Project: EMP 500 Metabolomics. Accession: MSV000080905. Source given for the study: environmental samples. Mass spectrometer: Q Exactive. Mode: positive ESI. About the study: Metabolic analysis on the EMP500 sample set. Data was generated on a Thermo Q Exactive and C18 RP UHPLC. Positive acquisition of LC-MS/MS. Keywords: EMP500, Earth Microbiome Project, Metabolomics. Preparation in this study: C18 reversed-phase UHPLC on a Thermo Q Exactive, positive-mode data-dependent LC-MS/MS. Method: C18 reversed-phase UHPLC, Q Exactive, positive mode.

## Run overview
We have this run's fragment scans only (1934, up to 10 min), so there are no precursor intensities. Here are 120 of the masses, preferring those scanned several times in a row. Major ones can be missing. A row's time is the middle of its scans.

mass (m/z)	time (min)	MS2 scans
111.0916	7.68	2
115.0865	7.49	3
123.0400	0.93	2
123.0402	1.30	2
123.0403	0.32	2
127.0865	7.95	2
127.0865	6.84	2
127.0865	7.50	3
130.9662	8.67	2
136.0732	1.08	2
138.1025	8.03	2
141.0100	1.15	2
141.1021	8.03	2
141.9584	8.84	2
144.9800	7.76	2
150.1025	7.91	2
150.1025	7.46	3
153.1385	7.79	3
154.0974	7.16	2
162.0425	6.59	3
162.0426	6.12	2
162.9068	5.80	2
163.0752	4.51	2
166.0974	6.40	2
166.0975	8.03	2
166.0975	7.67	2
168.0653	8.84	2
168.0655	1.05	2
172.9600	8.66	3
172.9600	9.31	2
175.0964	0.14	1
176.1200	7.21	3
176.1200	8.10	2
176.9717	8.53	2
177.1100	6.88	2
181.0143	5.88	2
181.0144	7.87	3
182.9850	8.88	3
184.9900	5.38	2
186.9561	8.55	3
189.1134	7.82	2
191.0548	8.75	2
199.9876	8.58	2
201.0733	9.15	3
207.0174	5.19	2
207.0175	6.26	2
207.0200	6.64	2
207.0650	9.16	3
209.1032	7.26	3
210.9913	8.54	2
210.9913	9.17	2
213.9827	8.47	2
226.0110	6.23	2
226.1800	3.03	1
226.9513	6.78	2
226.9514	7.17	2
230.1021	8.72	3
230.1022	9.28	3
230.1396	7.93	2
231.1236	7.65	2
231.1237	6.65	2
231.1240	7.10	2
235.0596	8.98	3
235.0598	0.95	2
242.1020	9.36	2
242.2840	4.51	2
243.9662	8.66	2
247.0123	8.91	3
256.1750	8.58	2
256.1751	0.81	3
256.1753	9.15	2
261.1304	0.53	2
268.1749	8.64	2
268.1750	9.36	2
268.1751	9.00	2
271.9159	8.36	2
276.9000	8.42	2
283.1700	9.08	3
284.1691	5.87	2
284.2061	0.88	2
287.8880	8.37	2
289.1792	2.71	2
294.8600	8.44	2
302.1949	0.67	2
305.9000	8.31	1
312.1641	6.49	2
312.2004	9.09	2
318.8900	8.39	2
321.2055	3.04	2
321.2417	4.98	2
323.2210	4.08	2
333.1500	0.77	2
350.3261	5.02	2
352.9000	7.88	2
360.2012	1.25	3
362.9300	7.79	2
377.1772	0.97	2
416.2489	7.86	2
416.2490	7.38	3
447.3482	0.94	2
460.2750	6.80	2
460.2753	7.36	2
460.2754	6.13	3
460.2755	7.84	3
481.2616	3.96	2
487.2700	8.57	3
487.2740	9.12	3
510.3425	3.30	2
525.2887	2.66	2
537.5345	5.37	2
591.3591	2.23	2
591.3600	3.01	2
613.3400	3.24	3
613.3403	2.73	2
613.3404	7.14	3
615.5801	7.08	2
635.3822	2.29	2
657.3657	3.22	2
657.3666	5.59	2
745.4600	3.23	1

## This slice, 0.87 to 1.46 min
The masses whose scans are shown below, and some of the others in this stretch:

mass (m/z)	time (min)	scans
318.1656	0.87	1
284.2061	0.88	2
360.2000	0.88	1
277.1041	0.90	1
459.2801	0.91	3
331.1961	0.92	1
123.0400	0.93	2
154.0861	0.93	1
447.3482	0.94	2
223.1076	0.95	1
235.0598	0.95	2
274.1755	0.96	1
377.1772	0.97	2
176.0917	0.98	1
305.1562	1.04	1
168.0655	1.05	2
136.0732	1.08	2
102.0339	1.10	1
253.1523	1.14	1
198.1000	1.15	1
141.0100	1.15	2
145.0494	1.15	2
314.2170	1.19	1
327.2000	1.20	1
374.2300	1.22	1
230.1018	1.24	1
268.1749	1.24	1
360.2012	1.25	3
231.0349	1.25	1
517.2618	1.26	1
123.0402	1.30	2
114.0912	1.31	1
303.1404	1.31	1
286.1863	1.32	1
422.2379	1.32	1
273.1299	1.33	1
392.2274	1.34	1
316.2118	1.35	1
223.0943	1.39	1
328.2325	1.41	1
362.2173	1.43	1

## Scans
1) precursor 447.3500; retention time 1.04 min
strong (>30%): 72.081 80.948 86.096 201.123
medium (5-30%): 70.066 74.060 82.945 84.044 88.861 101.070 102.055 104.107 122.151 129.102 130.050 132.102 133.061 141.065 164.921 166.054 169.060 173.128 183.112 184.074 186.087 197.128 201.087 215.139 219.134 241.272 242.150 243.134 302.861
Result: Low-mass fragments fit 141.065 C6H9N2O2+, 132.102 C6H14NO2+, 130.050 C5H8NO3+, 129.102 C6H13N2O+, 104.107 C5H14NO+, 102.055 C4H8NO2+, 101.070 C4H9N2O+, 86.096 C5H12N+, 84.044 C4H6NO+, 74.060 C3H8NO+, 72.081 C4H10N+, 70.066 C4H8N+. Commonly read as 104.107 (choline), though other structures fit.

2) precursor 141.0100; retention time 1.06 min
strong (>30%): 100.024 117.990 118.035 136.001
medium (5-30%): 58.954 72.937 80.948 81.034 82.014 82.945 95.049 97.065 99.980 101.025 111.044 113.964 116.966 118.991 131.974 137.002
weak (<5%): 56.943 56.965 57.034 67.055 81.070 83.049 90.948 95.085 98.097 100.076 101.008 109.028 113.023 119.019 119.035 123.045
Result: Low-mass fragments fit 81.034 C5H5O+.

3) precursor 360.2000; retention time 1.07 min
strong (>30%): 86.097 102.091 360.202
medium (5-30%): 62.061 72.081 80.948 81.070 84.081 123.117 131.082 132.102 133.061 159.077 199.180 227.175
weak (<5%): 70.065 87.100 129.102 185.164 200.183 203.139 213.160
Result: Formula candidates: C17H30NO7+, score 0.12. Low-mass fragments fit 132.102 C6H14NO2+, 131.082 C5H11N2O2+, 123.117 C9H15+, 102.091 C5H12NO+, 86.097 C5H12N+, 84.081 C5H10N+, 81.070 C6H9+, 72.081 C4H10N+, 62.061 C2H8NO+. Commonly read as 86.097 (leucine or isoleucine immonium), though other structures fit.

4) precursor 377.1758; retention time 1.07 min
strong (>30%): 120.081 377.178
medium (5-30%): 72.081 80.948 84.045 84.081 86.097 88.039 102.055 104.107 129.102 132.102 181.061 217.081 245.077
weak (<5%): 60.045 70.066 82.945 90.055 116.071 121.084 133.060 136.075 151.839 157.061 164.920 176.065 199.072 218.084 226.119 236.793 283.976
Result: Low-mass fragments fit 132.102 C6H14NO2+, 129.102 C6H13N2O+, 120.081 C8H10N+, 104.107 C5H14NO+, 102.055 C4H8NO2+, 90.055 C3H8NO2+, 88.039 C3H6NO2+, 86.097 C5H12N+, 84.081 C5H10N+, 84.045 C4H6NO+, 72.081 C4H10N+, 70.066 C4H8N+, 60.045 C2H6NO+. Commonly read as 120.081 (phenylalanine immonium), 104.107 (choline), 86.097 (leucine or isoleucine immonium), though other structures fit.

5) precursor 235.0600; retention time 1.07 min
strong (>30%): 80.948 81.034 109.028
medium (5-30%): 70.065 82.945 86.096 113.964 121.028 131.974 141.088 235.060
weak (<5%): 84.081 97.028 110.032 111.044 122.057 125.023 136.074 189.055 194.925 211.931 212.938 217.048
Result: Low-mass fragments fit 109.028 C6H5O2+, 86.096 C5H12N+, 81.034 C5H5O+, 70.065 C4H8N+.

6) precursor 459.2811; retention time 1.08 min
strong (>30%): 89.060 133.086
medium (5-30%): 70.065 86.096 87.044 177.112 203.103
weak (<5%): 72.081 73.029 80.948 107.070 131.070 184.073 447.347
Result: Tentatively decaethylene glycol, OCCOCCOCCOCCOCCOCCOCCOCCOCCOCCO (C20H42O11, [M+H]+). Class: Organooxygen compounds.
Possible structures for C20H42O11 [M+H]+ (probability):
decaethylene glycol, OCCOCCOCCOCCOCCOCCOCCOCCOCCOCCO: 0.66
something else: 0.34
Peak formulas, by exact mass:
m/z 73.029 C3H5O2+
m/z 87.044 C4H7O2+
m/z 89.060 C4H9O2+
m/z 177.112 C8H17O4+

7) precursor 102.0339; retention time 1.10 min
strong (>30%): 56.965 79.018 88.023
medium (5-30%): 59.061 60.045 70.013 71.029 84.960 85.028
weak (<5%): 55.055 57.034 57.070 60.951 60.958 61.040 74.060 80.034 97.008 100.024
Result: No annotation.

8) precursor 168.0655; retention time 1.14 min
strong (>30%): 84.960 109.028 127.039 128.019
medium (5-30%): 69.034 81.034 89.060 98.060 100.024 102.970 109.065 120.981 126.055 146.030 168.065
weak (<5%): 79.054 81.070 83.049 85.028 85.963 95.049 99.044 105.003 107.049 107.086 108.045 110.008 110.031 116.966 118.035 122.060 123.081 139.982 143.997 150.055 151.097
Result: Ion formula C8H10NO3+; adduct and structure open.
Peak formulas, by exact mass:
m/z 69.034 C4H5O+ loss of C4H5NO2
m/z 81.034 C5H5O+ loss of C3H5NO2
m/z 98.060 C5H8NO+ loss of C3H2O2
m/z 107.049 C7H7O+ loss of CH3NO2
m/z 109.028 C6H5O2+ loss of C2H5NO
m/z 109.065 C7H9O+ loss of CHNO2
m/z 126.055 C6H8NO2+ loss of C2H2O
m/z 127.039 C6H7O3+ loss of C2H3N
m/z 168.065 C8H10NO3+ precursor

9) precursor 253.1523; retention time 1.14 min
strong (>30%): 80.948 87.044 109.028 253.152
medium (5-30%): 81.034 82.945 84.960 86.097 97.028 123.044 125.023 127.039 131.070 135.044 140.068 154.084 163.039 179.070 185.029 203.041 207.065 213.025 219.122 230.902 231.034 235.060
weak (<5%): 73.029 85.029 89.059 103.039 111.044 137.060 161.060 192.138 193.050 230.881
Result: Tentative composition C11H22N2NaO3+. Class: Carboxylic acids and derivatives. A better scan would help confirm this.
Possible structures for C11H22N2O3 [M+Na]+ (probability):
Leucylvaline, CC(C)CC(N)C(=O)NC(C(=O)O)C(C)C: 0.17
CC(C)NCCC(=O)NC(C(=O)O)C(C)C: 0.05
CCCNC(C)C(=O)NC(C(=O)O)C(C)C (in silico): 0.03
something else: 0.75
Peak formulas, by exact mass:
m/z 73.029 C3H5O2+
m/z 81.034 C5H5O+
m/z 85.029 C4H5O2+
m/z 86.097 C5H12N+
m/z 87.044 C4H7O2+
m/z 97.028 C5H5O2+
m/z 103.039 C4H7O3+
m/z 109.028 C6H5O2+
m/z 111.044 C6H7O2+
m/z 123.044 C7H7O2+
m/z 125.023 C6H5O3+
m/z 127.039 C6H7O3+
m/z 131.070 C6H11O3+
m/z 135.044 C8H7O2+
m/z 137.060 C8H9O2+
m/z 140.068 C5H11NNaO2+
m/z 154.084 C6H13NNaO2+ loss of C5H9NO
m/z 253.152 C11H22N2NaO3+ precursor

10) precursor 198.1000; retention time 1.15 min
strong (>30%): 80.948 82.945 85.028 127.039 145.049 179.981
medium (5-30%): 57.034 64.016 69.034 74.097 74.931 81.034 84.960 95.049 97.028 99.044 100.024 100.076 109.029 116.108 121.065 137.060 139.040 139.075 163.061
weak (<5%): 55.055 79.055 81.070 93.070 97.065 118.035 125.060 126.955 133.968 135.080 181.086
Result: Low-mass fragments fit 137.060 C8H9O2+, 127.039 C6H7O3+, 121.065 C8H9O+, 116.108 C6H14NO+, 74.097 C4H12N+.

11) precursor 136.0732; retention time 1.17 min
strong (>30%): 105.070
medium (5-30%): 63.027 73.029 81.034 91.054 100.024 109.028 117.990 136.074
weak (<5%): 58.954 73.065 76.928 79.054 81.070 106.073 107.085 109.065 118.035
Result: Ion formula C6H11NNaO+; adduct and structure open. This ion alone may not settle the call. Much of the strong signal is not assigned to this ion.

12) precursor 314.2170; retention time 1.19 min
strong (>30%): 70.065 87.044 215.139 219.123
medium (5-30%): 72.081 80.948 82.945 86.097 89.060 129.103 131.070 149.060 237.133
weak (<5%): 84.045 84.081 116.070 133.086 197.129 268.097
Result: Low-mass fragments fit 129.103 C6H13N2O+, 89.060 C4H9O2+, 87.044 C4H7O2+, 86.097 C5H12N+, 72.081 C4H10N+, 70.065 C4H8N+. Commonly read as 70.065 (proline immonium), though other structures fit.

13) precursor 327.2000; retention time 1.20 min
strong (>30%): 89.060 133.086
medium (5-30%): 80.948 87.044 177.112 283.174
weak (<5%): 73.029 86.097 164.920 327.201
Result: [M+H]+ of C14H30O8, probably heptaethylene glycol, OCCOCCOCCOCCOCCOCCOCCO. Class: Organooxygen compounds.
Possible structures for C14H30O8 [M+H]+ (probability):
heptaethylene glycol, OCCOCCOCCOCCOCCOCCOCCO: 0.73
something else: 0.27
Peak formulas, by exact mass:
m/z 87.044 C4H7O2+
m/z 89.060 C4H9O2+ (piece *CCOCCO)
m/z 177.112 C8H17O4+ (piece *CCOCCOCCOCCO)
m/z 283.174 C12H27O7+ loss of C2H4O
m/z 327.201 C14H31O8+ precursor

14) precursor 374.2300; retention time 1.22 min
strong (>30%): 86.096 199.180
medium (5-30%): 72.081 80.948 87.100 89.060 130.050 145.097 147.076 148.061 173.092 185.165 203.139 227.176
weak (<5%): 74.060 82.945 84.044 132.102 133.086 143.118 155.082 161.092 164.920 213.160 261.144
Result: [M+H]+ of C17H31N3O6; a weak lead is Ile-Ile-Glu, CCC(C)C(N)C(=O)NC(C(=O)NC(CCC(=O)O)C(=O)O)C(C)CC or something close to it.
Possible structures for C17H31N3O6 [M+H]+ (probability):
Ile-Ile-Glu, CCC(C)C(N)C(=O)NC(C(=O)NC(CCC(=O)O)C(=O)O)C(C)CC: 0.16
Leu-Leu-Glu, CC(C)CC(N)C(=O)NC(CC(C)C)C(=O)NC(CCC(=O)O)C(=O)O: 0.10
Ile-Leu-Glu, CCC(C)C(N)C(=O)NC(CC(C)C)C(=O)NC(CCC(=O)O)C(=O)O: 0.07
Leu-Ile-Glu, CCC(C)C(NC(=O)C(N)CC(C)C)C(=O)NC(CCC(=O)O)C(=O)O: 0.05
something else: 0.62
Peak formulas, by exact mass:
m/z 72.081 C4H10N+
m/z 86.096 C5H12N+
m/z 89.060 C4H9O2+
m/z 130.050 C5H8NO3+
m/z 132.102 C6H14NO2+
m/z 145.097 C6H13N2O2+
m/z 147.076 C5H11N2O3+
m/z 148.061 C5H10NO4+
m/z 173.092 C7H13N2O3+
m/z 185.165 C10H21N2O+
m/z 199.180 C11H23N2O+
m/z 203.139 C9H19N2O3+
m/z 227.176 C12H23N2O2+
m/z 261.144 C11H21N2O5+

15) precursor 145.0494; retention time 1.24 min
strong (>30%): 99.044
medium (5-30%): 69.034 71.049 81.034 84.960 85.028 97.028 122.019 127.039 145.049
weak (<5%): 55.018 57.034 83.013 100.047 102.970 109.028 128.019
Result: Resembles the [M+H-H2O]+ spectrum of Monomethyl glutaric acid (COC(=O)CCCC(=O)O, m/z 129.0546); the precursor differs by +O. (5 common, 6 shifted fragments) Ion formula C6H9O4+. Suggests an extra oxygen (hydroxylated or oxidized form). The formula is firmer than the structure.
Peak formulas, by exact mass:
m/z 55.018 C3H3O+ loss of C3H6O3
m/z 57.034 C3H5O+ loss of C3H4O3
m/z 69.034 C4H5O+ loss of C2H4O3
m/z 71.049 C4H7O+ loss of C2H2O3
m/z 81.034 C5H5O+ loss of CH2O2 + H2O
m/z 85.028 C4H5O2+ loss of C2H4O2
m/z 97.028 C5H5O2+ loss of CH4O2
m/z 99.044 C5H7O2+ loss of CH2O2
m/z 127.039 C6H7O3+ loss of H2O
m/z 145.049 C6H9O4+ precursor

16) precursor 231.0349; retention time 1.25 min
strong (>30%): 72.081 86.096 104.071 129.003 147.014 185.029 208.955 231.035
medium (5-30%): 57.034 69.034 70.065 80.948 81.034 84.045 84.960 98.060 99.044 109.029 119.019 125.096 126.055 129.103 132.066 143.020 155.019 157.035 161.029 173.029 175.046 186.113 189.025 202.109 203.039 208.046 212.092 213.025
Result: Neutral losses: H2O to 213.025, CO to 203.039, CH2O2 to 185.029, C2H2O3 to 157.035.

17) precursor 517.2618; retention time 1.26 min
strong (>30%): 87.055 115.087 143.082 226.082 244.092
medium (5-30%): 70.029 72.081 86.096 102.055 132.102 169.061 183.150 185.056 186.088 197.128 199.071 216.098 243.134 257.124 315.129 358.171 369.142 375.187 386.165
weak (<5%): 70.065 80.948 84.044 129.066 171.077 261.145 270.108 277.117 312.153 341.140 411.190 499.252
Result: Tentative composition C21H37N6O9+.
Peak formulas, by exact mass:
m/z 70.029 C3H4NO+
m/z 70.065 C4H8N+
m/z 72.081 C4H10N+
m/z 84.044 C4H6NO+
m/z 86.096 C5H12N+
m/z 87.055 C3H7N2O+
m/z 102.055 C4H8NO2+
m/z 115.087 C5H11N2O+
m/z 132.102 C6H14NO2+
m/z 143.082 C6H11N2O2+
m/z 169.061 C7H9N2O3+
m/z 183.150 C10H19N2O+
m/z 185.056 C7H9N2O4+
m/z 186.088 C7H12N3O3+
m/z 197.128 C10H17N2O2+
m/z 199.071 C8H11N2O4+
m/z 216.098 C8H14N3O4+
m/z 226.082 C9H12N3O4+
m/z 243.134 C11H19N2O4+
m/z 244.092 C9H14N3O5+
m/z 315.129 C12H19N4O6+
m/z 358.171 C14H24N5O6+
m/z 375.187 C15H27N4O7+
m/z 386.165 C15H24N5O7+

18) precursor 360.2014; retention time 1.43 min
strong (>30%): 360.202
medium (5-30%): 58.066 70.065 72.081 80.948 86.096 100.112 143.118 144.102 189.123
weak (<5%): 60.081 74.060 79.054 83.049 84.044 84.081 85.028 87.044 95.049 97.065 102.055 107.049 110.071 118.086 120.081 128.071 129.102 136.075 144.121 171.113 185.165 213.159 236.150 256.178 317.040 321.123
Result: Likely formula C17H29NO7 ([M+H]+, ion C17H30NO7+). A better scan would help confirm this.
Possible structures for C17H29NO7 [M+H]+ (probability):
CC1(C)CC(OC(=O)CC(CC(=O)O)C(=O)O)CC(C)(C)N1CCO (in silico): 0.11
something else: 0.89
Peak formulas, by exact mass:
m/z 58.066 C3H8N+
m/z 60.081 C3H10N+
m/z 70.065 C4H8N+
m/z 72.081 C4H10N+
m/z 74.060 C3H8NO+
m/z 79.054 C6H7+
m/z 83.049 C5H7O+
m/z 84.044 C4H6NO+
m/z 84.081 C5H10N+
m/z 85.028 C4H5O2+
m/z 86.096 C5H12N+
m/z 87.044 C4H7O2+
m/z 95.049 C6H7O+
m/z 97.065 C6H9O+
m/z 100.112 C6H14N+
m/z 102.055 C4H8NO2+
m/z 107.049 C7H7O+
m/z 118.086 C5H12NO2+
m/z 120.081 C8H10N+
m/z 128.071 C6H10NO2+
m/z 136.075 C8H10NO+
m/z 144.102 C7H14NO2+
m/z 236.150 C10H22NO5+
m/z 360.202 C17H30NO7+ precursor

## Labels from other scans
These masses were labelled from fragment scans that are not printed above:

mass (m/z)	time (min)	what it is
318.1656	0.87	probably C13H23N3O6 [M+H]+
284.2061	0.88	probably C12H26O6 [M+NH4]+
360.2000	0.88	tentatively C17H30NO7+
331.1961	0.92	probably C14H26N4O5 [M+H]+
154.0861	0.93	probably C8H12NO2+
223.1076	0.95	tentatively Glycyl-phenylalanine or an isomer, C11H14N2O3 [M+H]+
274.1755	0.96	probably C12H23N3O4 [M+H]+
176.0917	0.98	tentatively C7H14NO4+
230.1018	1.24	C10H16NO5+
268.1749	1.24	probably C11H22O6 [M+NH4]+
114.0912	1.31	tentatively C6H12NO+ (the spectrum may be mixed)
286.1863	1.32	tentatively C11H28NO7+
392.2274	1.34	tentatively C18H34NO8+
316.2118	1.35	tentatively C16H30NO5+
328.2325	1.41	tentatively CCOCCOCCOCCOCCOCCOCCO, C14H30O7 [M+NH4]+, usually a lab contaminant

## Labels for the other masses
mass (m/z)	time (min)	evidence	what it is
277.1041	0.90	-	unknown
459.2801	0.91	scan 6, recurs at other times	tentatively decaethylene glycol, C20H42O11 [M+H]+, usually a lab contaminant (perhaps background, or a peak's tail)
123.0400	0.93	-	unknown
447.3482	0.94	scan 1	unknown
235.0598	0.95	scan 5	unknown
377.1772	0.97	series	likely an ethoxylated polymer, one of a series 44.026 Da apart in neutral mass
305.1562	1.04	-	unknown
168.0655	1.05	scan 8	C8H10NO3+
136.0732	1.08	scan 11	probably C6H11NNaO+ (the spectrum may be mixed)
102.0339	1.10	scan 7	unknown
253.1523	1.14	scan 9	tentatively C11H22N2NaO3+
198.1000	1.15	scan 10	unknown
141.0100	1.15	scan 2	unknown
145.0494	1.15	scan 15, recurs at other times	C6H9O4+ (perhaps background, or a peak's tail)
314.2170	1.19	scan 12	unknown
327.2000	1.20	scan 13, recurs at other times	likely heptaethylene glycol, C14H30O8 [M+H]+, usually a lab contaminant (perhaps background, or a peak's tail)
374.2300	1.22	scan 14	tentatively Ile-Ile-Glu or an isomer, C17H31N3O6 [M+H]+
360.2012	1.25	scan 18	probably C17H29NO7 [M+H]+
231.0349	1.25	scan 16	unknown
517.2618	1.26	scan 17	tentatively C21H37N6O9+
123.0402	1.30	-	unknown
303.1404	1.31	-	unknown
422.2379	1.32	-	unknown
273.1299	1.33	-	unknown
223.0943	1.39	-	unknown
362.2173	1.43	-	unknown